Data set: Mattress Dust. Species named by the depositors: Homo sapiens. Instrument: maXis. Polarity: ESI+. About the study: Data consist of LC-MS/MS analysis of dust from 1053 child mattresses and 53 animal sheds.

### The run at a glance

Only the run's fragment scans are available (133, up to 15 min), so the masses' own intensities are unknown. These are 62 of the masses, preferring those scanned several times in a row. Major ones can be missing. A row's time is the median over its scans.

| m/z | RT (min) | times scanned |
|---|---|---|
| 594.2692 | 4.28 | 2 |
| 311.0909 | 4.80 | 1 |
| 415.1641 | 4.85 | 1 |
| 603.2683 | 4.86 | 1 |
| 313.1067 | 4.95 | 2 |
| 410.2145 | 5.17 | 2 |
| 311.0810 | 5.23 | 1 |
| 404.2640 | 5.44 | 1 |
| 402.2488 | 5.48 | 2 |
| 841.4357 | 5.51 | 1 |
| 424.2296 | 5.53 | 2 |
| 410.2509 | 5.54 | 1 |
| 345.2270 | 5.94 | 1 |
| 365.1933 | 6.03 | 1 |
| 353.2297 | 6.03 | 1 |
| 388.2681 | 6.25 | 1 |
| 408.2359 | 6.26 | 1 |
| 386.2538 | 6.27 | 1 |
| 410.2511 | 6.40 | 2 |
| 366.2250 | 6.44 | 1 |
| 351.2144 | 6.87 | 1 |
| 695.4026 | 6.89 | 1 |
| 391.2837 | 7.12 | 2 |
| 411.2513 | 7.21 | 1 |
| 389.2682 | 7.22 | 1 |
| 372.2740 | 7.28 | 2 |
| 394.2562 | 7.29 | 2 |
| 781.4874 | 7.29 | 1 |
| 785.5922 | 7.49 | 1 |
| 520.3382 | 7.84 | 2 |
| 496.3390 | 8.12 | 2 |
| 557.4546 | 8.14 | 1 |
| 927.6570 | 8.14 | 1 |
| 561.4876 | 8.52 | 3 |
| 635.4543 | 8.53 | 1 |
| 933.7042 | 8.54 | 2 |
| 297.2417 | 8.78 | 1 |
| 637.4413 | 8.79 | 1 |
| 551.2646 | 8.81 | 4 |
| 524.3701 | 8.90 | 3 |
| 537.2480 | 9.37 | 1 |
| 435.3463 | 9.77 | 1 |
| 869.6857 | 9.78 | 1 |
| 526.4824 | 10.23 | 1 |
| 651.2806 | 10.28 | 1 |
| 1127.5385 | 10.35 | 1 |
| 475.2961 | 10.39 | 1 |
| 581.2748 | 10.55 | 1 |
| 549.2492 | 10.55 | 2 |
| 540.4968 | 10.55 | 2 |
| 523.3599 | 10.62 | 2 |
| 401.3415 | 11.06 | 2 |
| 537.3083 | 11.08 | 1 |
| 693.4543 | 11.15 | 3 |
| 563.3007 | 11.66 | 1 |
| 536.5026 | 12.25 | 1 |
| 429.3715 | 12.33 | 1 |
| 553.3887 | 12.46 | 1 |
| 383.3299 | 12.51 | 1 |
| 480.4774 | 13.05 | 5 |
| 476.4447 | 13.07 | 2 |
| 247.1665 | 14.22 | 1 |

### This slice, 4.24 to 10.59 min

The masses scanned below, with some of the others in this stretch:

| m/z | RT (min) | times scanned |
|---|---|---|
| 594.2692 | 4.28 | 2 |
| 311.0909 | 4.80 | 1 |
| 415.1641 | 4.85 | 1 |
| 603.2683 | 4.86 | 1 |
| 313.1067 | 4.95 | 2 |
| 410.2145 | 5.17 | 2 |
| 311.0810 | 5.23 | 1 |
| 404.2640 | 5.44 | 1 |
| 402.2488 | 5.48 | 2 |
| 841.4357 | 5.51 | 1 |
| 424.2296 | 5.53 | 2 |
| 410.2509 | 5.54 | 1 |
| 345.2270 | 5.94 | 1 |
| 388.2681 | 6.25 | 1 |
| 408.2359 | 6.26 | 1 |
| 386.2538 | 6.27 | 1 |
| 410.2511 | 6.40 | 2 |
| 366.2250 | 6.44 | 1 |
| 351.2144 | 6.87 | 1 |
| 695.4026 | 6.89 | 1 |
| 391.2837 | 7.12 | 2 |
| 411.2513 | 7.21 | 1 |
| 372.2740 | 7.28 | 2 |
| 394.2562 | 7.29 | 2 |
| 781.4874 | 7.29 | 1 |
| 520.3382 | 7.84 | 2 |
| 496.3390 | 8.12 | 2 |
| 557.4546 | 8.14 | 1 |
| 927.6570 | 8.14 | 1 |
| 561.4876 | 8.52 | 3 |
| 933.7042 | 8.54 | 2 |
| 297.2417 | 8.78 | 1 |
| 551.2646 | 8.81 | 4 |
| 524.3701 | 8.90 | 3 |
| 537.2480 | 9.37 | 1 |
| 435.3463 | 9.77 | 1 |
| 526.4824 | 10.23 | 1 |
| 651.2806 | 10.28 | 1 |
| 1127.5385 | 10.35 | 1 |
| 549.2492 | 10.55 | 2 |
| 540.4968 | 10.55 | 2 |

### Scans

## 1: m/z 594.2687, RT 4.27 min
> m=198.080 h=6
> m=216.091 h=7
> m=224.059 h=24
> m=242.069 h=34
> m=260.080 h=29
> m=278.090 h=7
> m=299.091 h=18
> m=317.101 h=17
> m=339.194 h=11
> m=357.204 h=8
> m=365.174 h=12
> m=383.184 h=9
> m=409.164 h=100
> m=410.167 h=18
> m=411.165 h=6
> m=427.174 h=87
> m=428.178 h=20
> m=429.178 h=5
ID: Tentative formulas, best first: C26H45NO12P+, score 0.15.

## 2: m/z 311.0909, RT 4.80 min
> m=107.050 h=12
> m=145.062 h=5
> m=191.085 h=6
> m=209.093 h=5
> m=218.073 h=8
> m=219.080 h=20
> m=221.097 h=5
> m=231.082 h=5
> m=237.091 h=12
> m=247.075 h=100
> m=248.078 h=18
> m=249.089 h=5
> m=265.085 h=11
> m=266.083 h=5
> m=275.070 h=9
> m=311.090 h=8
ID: C18H15O5+; most likely C18H14O5 as [M+H]+. No structure assigned.
Fragment ions:
  m/z 107.050 C7H7O+
  m/z 191.085 C15H11+ loss of C3H4O5
  m/z 219.080 C16H11O+ loss of C2H4O4
  m/z 221.097 C16H13O+ loss of C2H2O4
  m/z 231.082 C17H11O+ loss of CH4O4
  m/z 237.091 C16H13O2+ loss of C2H2O3
  m/z 247.075 C17H11O2+ loss of CH2O2 + H2O
  m/z 249.089 C17H13O2+ loss of CH2O3
  m/z 265.085 C17H13O3+ loss of CH2O2
  m/z 275.070 C18H11O3+ loss of 2 H2O
  m/z 311.090 C18H15O5+ precursor

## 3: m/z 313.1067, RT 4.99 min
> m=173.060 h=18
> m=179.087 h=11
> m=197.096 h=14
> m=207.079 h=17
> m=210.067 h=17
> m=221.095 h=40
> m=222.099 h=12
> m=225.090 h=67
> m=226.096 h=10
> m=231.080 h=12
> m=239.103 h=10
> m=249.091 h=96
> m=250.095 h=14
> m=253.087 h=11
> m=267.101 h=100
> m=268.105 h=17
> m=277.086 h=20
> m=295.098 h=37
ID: C18H17O5+; most likely C18H16O5 as [M+H]+. No structure assigned.
Fragment ions:
  m/z 173.060 C11H9O2+ loss of C7H8O3
  m/z 179.087 C14H11+ loss of C4H6O5
  m/z 197.096 C14H13O+ loss of C4H4O4
  m/z 207.079 C15H11O+ loss of C3H6O4
  m/z 221.095 C16H13O+ loss of C2H4O4
  m/z 225.090 C15H13O2+ loss of C3H4O3
  m/z 231.080 C17H11O+
  m/z 249.091 C17H13O2+ loss of CH2O2 + H2O
  m/z 253.087 C16H13O3+ loss of C2H4O2
  m/z 267.101 C17H15O3+ loss of CH2O2
  m/z 277.086 C18H13O3+ loss of 2 H2O
  m/z 295.098 C18H15O4+ loss of H2O

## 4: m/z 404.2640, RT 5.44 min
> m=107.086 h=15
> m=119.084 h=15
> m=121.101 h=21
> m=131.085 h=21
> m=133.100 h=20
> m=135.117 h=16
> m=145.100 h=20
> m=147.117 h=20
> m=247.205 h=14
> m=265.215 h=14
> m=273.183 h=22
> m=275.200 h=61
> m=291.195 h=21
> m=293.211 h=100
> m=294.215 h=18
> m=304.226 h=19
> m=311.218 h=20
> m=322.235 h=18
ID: C20H38NO7+; most likely C20H37NO7 as [M+H]+. No structure assigned.
Candidates for C20H37NO7 [M+H]+, with the chance of each:
  O=C(O)CCCCCCCC(O)C(O)CCCCCCCC(=O)NCC(=O)O (in silico), p=19%
  other, p=81%
Fragment ions:
  m/z 107.086 C8H11+
  m/z 119.084 C9H11+
  m/z 121.101 C9H13+
  m/z 131.085 C10H11+
  m/z 133.100 C10H13+
  m/z 135.117 C10H15+
  m/z 145.100 C11H13+
  m/z 147.117 C11H15+
  m/z 247.205 C17H27O+
  m/z 265.215 C17H29O2+ loss of C3H9NO5
  m/z 273.183 C18H25O2+
  m/z 275.200 C18H27O2+
  m/z 291.195 C18H27O3+
  m/z 293.211 C18H29O3+
  m/z 304.226 C19H30NO2+
  m/z 311.218 C18H31O4+ loss of C2H7NO3
  m/z 322.235 C19H32NO3+

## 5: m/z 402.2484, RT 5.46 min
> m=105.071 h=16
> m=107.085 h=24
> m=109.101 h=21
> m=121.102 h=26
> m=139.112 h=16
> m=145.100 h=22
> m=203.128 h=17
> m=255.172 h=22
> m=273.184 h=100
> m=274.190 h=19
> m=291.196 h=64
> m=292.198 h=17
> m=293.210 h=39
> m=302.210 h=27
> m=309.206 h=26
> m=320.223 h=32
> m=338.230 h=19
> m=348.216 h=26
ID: C20H36NO7+; most likely C20H35NO7 as [M+H]+. No structure assigned. Class: Carboxylic acids and derivatives.
Candidates for C20H35NO7 [M+H]+, with the chance of each:
  CCC(O)C=CC1OC(C(O)CCCCCCCC(=O)NCC(=O)O)CC1O (in silico), p=8%
  CCC(O)C=CC(O)C1CC(O)C(CCCCCCCC(=O)NCC(=O)O)O1 (in silico), p=3%
  other, p=89%
Fragment ions:
  m/z 105.071 C8H9+
  m/z 107.085 C8H11+
  m/z 109.101 C8H13+
  m/z 121.102 C9H13+
  m/z 139.112 C9H15O+
  m/z 145.100 C11H13+
  m/z 203.128 C10H19O4+ loss of C10H17NO3
  m/z 255.172 C18H23O+
  m/z 273.184 C18H25O2+
  m/z 291.196 C18H27O3+
  m/z 293.210 C18H29O3+ loss of C2H7NO4
  m/z 302.210 C19H28NO2+
  m/z 309.206 C18H29O4+ loss of C2H7NO3
  m/z 320.223 C19H30NO3+
  m/z 338.230 C19H32NO4+ loss of CH2O2 + H2O
  m/z 348.216 C20H30NO4+ loss of 3 H2O

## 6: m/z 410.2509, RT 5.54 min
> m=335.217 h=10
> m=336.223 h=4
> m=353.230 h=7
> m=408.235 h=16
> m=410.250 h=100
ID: Best ion formula, uncertain: C20H37NNaO6+. This scan alone may not settle the call.
Fragment ions:
  m/z 335.217 C18H32NaO4+ loss of C2H5NO2
  m/z 410.250 C20H37NNaO6+ precursor

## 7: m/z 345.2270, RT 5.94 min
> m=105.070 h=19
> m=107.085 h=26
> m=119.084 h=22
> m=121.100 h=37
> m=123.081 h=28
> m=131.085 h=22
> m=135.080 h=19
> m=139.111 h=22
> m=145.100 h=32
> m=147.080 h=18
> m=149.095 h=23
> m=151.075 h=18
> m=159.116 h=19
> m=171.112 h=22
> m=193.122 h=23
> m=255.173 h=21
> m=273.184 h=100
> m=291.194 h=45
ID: C18H33O6+; most likely C18H32O6 as [M+H]+. No structure assigned.
Fragment ions:
  m/z 105.070 C8H9+
  m/z 107.085 C8H11+
  m/z 119.084 C9H11+
  m/z 121.100 C9H13+
  m/z 123.081 C8H11O+
  m/z 131.085 C10H11+
  m/z 135.080 C9H11O+
  m/z 139.111 C9H15O+
  m/z 145.100 C11H13+
  m/z 147.080 C10H11O+
  m/z 149.095 C10H13O+
  m/z 151.075 C9H11O2+
  m/z 159.116 C12H15+
  m/z 255.173 C18H23O+
  m/z 273.184 C18H25O2+
  m/z 291.194 C18H27O3+ loss of 3 H2O

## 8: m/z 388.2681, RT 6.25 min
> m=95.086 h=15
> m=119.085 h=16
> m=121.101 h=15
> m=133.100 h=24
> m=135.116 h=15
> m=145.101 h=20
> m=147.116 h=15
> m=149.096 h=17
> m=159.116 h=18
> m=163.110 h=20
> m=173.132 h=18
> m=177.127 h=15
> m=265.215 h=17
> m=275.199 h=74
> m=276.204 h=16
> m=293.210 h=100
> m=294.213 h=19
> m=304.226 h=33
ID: Tentative formulas, best first: C20H38NO6+, score 0.57. Under C20H38NO6+: peaks explained: 304.226 C19H30NO2+, 293.210 C18H29O3+, 275.199 C18H27O2+, 265.215 C17H29O2+, 177.127 C12H17O+, 173.132 C13H17+, 163.110 C11H15O+, 159.116 C12H15+, 149.096 C10H13O+, 147.116 C11H15+, 145.101 C11H13+, 135.116 C10H15+, 133.100 C10H13+, 121.101 C9H13+, 119.085 C9H11+, 95.086 C7H11+.

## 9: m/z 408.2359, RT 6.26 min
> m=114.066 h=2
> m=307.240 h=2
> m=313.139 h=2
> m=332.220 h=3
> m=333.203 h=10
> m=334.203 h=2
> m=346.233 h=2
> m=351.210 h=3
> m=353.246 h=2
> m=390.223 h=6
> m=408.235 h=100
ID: C20H35NNaO6+; most likely C20H35NO6 as [M+Na]+. No structure assigned.
Fragment ions:
  m/z 333.203 C18H30NaO4+ loss of C2H5NO2
  m/z 346.233 C19H33NNaO3+ loss of CH2O3
  m/z 351.210 C18H32NaO5+ loss of C2H3NO
  m/z 390.223 C20H33NNaO5+ loss of H2O
  m/z 408.235 C20H35NNaO6+ precursor

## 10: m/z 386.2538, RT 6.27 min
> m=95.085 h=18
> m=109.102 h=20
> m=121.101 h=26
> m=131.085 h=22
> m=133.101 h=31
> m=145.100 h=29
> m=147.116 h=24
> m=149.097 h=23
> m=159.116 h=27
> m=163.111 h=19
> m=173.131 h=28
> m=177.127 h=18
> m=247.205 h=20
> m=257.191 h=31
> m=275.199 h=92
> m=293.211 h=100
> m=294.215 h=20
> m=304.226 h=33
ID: Appears at about the same time as scan 9, and the two masses fit one molecule, C20H35NO6, as [M+Na]+ there and [M+H]+ here. The ion is then C20H36NO6+.
Fragment ions:
  m/z 95.085 C7H11+
  m/z 109.102 C8H13+
  m/z 121.101 C9H13+
  m/z 131.085 C10H11+
  m/z 133.101 C10H13+
  m/z 145.100 C11H13+
  m/z 147.116 C11H15+
  m/z 149.097 C10H13O+
  m/z 159.116 C12H15+
  m/z 163.111 C11H15O+
  m/z 173.131 C13H17+
  m/z 177.127 C12H17O+
  m/z 247.205 C17H27O+ loss of C3H9NO5
  m/z 257.191 C18H25O+
  m/z 275.199 C18H27O2+
  m/z 293.211 C18H29O3+ loss of C2H7NO3
  m/z 304.226 C19H30NO2+

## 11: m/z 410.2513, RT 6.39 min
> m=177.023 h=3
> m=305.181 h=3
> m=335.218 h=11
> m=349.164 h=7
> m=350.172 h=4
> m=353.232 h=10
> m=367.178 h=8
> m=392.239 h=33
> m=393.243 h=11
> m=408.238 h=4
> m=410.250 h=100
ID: C20H37NNaO6+; most likely C20H37NO6 as [M+Na]+. No structure assigned.
Fragment ions:
  m/z 335.218 C18H32NaO4+ loss of C2H5NO2
  m/z 392.239 C20H35NNaO5+ loss of H2O
  m/z 410.250 C20H37NNaO6+ precursor

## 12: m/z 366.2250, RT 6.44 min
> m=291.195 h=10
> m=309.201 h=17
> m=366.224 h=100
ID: Best ion formula, uncertain: C18H33NNaO5+. This ion alone may not settle the call.
Fragment ions:
  m/z 309.201 C16H30NaO4+ loss of C2H3NO
  m/z 366.224 C18H33NNaO5+ precursor

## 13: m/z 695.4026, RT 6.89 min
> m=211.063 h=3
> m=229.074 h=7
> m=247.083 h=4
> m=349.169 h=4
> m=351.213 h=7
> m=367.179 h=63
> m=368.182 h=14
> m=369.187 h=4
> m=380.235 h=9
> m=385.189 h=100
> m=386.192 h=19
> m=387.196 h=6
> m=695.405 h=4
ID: Unknown.

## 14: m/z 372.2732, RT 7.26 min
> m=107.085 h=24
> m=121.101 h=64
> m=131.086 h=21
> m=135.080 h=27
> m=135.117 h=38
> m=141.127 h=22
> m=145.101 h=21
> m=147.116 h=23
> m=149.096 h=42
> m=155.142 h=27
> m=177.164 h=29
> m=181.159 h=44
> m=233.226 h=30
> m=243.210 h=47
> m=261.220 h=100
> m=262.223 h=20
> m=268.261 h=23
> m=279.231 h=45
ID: C20H38NO5+; most likely C20H37NO5 as [M+H]+. No structure assigned.
Candidates for C20H37NO5 [M+H]+, with the chance of each:
  CCCCCCCCC(O)C1CCC(CCCCC(=O)NCC(=O)O)O1 (in silico), p=13%
  other, p=87%
Fragment ions:
  m/z 107.085 C8H11+
  m/z 121.101 C9H13+
  m/z 131.086 C10H11+
  m/z 135.080 C9H11O+
  m/z 135.117 C10H15+
  m/z 141.127 C9H17O+
  m/z 145.101 C11H13+
  m/z 147.116 C11H15+
  m/z 149.096 C10H13O+
  m/z 155.142 C10H19O+
  m/z 177.164 C13H21+ loss of C7H17NO5
  m/z 181.159 C12H21O+ loss of C8H17NO4
  m/z 233.226 C17H29+ loss of C3H9NO5
  m/z 243.210 C18H27+
  m/z 261.220 C18H29O+
  m/z 268.261 C17H34NO+ loss of C3H4O4
  m/z 279.231 C18H31O2+ loss of C2H7NO3

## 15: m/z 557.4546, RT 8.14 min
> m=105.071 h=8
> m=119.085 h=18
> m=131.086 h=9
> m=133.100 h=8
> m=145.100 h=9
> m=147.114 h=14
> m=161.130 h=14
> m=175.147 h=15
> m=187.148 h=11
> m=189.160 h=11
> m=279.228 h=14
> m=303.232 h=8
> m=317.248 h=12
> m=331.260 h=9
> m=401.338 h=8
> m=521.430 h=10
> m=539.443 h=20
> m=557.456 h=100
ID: Best ion formula, uncertain: C36H61O4+.
Fragment ions:
  m/z 105.071 C8H9+
  m/z 119.085 C9H11+
  m/z 131.086 C10H11+
  m/z 133.100 C10H13+
  m/z 145.100 C11H13+
  m/z 175.147 C13H19+
  m/z 187.148 C14H19+
  m/z 303.232 C20H31O2+
  m/z 317.248 C21H33O2+
  m/z 331.260 C22H35O2+
  m/z 401.338 C27H45O2+ loss of C9H16O2
  m/z 521.430 C36H57O2+ loss of 2 H2O
  m/z 539.443 C36H59O3+ loss of H2O
  m/z 557.456 C36H61O4+ precursor

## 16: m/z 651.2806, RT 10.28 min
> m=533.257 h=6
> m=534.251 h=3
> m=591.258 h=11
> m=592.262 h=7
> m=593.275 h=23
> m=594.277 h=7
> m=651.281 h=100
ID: Tentative formulas, best first: C36H43O11+, score 0.16. Losses from the precursor: C2H4O2 to 591.258.

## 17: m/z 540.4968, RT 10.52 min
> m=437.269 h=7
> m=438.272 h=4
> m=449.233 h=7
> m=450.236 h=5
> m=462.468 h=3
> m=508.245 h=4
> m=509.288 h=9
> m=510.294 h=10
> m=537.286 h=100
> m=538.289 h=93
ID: Best ion formula, uncertain: C33H66NO4+. This scan alone may not settle the call. Some main peaks are unassigned, so the spectrum may be mixed.

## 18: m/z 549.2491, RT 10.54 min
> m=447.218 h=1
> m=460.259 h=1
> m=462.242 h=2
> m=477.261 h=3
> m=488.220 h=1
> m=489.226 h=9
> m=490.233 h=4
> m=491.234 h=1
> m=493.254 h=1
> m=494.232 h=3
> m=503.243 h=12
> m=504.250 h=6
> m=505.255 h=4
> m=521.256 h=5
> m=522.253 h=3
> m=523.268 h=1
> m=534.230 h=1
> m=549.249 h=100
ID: Tentative formulas, best first: C32H37O8+, score 0.50; C20H41N2O15+, score 0.13. Under C32H37O8+: peaks explained: 521.256 C31H37O7+, 505.255 C31H37O6+, 503.243 C31H35O6+, 493.254 C30H37O6+, 489.226 C30H33O6+, 477.261 C30H37O5+, 447.218 C28H31O5+. Losses from the precursor: CO to 521.256, CO2 to 505.255, CH2O2 to 503.243, C2H4O2 to 489.226.

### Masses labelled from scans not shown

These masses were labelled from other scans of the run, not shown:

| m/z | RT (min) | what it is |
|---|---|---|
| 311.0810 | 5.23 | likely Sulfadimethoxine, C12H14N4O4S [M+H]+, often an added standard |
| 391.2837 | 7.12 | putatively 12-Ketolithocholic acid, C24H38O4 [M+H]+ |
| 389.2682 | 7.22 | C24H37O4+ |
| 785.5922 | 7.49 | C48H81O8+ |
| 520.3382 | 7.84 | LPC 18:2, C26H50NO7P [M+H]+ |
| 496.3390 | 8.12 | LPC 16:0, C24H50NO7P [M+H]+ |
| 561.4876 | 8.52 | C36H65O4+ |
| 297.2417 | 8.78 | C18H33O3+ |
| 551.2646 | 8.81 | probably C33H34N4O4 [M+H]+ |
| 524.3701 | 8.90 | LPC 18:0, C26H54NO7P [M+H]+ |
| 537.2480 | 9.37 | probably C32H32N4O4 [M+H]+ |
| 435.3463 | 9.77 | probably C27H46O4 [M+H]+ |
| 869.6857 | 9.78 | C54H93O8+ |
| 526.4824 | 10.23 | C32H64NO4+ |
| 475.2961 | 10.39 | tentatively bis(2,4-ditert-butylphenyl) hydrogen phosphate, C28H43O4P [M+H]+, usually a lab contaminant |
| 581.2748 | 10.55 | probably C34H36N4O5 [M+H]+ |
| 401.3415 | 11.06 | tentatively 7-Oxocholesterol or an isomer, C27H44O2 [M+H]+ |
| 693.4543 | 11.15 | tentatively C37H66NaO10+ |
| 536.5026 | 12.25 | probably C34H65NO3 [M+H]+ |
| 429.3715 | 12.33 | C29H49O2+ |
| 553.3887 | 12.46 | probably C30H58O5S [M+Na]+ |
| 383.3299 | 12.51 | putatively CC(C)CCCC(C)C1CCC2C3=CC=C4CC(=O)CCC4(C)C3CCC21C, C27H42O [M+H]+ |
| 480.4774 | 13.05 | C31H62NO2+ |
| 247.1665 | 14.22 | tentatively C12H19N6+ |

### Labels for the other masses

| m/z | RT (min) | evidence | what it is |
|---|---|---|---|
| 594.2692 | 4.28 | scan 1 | unassigned |
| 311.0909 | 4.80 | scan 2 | probably C18H14O5 [M+H]+ |
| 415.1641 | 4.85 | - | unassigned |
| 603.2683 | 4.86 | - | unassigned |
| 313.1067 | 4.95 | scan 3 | probably C18H16O5 [M+H]+ |
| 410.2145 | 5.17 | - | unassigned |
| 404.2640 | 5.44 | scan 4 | probably C20H37NO7 [M+H]+ |
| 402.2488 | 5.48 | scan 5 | probably C20H35NO7 [M+H]+ |
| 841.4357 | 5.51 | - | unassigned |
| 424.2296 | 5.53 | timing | probably [M+Na]+ of the molecule that gives 402.2488 (C20H35NO7) |
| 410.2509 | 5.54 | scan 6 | tentatively C20H37NNaO6+ |
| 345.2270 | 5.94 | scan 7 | probably C18H32O6 [M+H]+ |
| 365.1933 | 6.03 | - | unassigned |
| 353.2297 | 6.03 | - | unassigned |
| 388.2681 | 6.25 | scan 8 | unassigned |
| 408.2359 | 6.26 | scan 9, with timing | probably [M+Na]+ of the molecule that gives 386.2538 (C20H35NO6) |
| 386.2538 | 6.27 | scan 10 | probably C20H35NO6 [M+H]+ |
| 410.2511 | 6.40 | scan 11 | probably C20H37NO6 [M+Na]+ |
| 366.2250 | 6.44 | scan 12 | tentatively C18H33NNaO5+ |
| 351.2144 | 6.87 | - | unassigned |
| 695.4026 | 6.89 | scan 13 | unassigned |
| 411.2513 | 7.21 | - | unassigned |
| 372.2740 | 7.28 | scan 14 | probably C20H37NO5 [M+H]+ |
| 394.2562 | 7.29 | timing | probably [M+Na]+ of the molecule that gives 372.2740 (C20H37NO5) |
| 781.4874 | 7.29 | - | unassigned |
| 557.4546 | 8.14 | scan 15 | tentatively C36H61O4+ |
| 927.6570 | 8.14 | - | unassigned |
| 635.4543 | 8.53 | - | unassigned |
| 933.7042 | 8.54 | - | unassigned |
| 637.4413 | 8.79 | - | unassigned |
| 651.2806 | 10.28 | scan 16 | unassigned |
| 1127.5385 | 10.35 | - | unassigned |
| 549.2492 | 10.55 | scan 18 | unassigned |
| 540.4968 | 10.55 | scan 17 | tentatively C33H66NO4+ (the spectrum may be mixed) |
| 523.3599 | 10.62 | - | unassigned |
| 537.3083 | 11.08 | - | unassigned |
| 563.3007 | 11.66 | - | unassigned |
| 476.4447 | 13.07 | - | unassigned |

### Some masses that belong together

- At 5.48 min, 2 masses probably come from one molecule, C20H35NO7: 402.2488 [M+H]+ and 424.2296 [M+Na]+.
- At 6.27 min, 2 masses probably come from one molecule, C20H35NO6: 386.2538 [M+H]+ and 408.2359 [M+Na]+.
- At 7.28 min, 2 masses probably come from one molecule, C20H37NO5: 372.2740 [M+H]+ and 394.2562 [M+Na]+.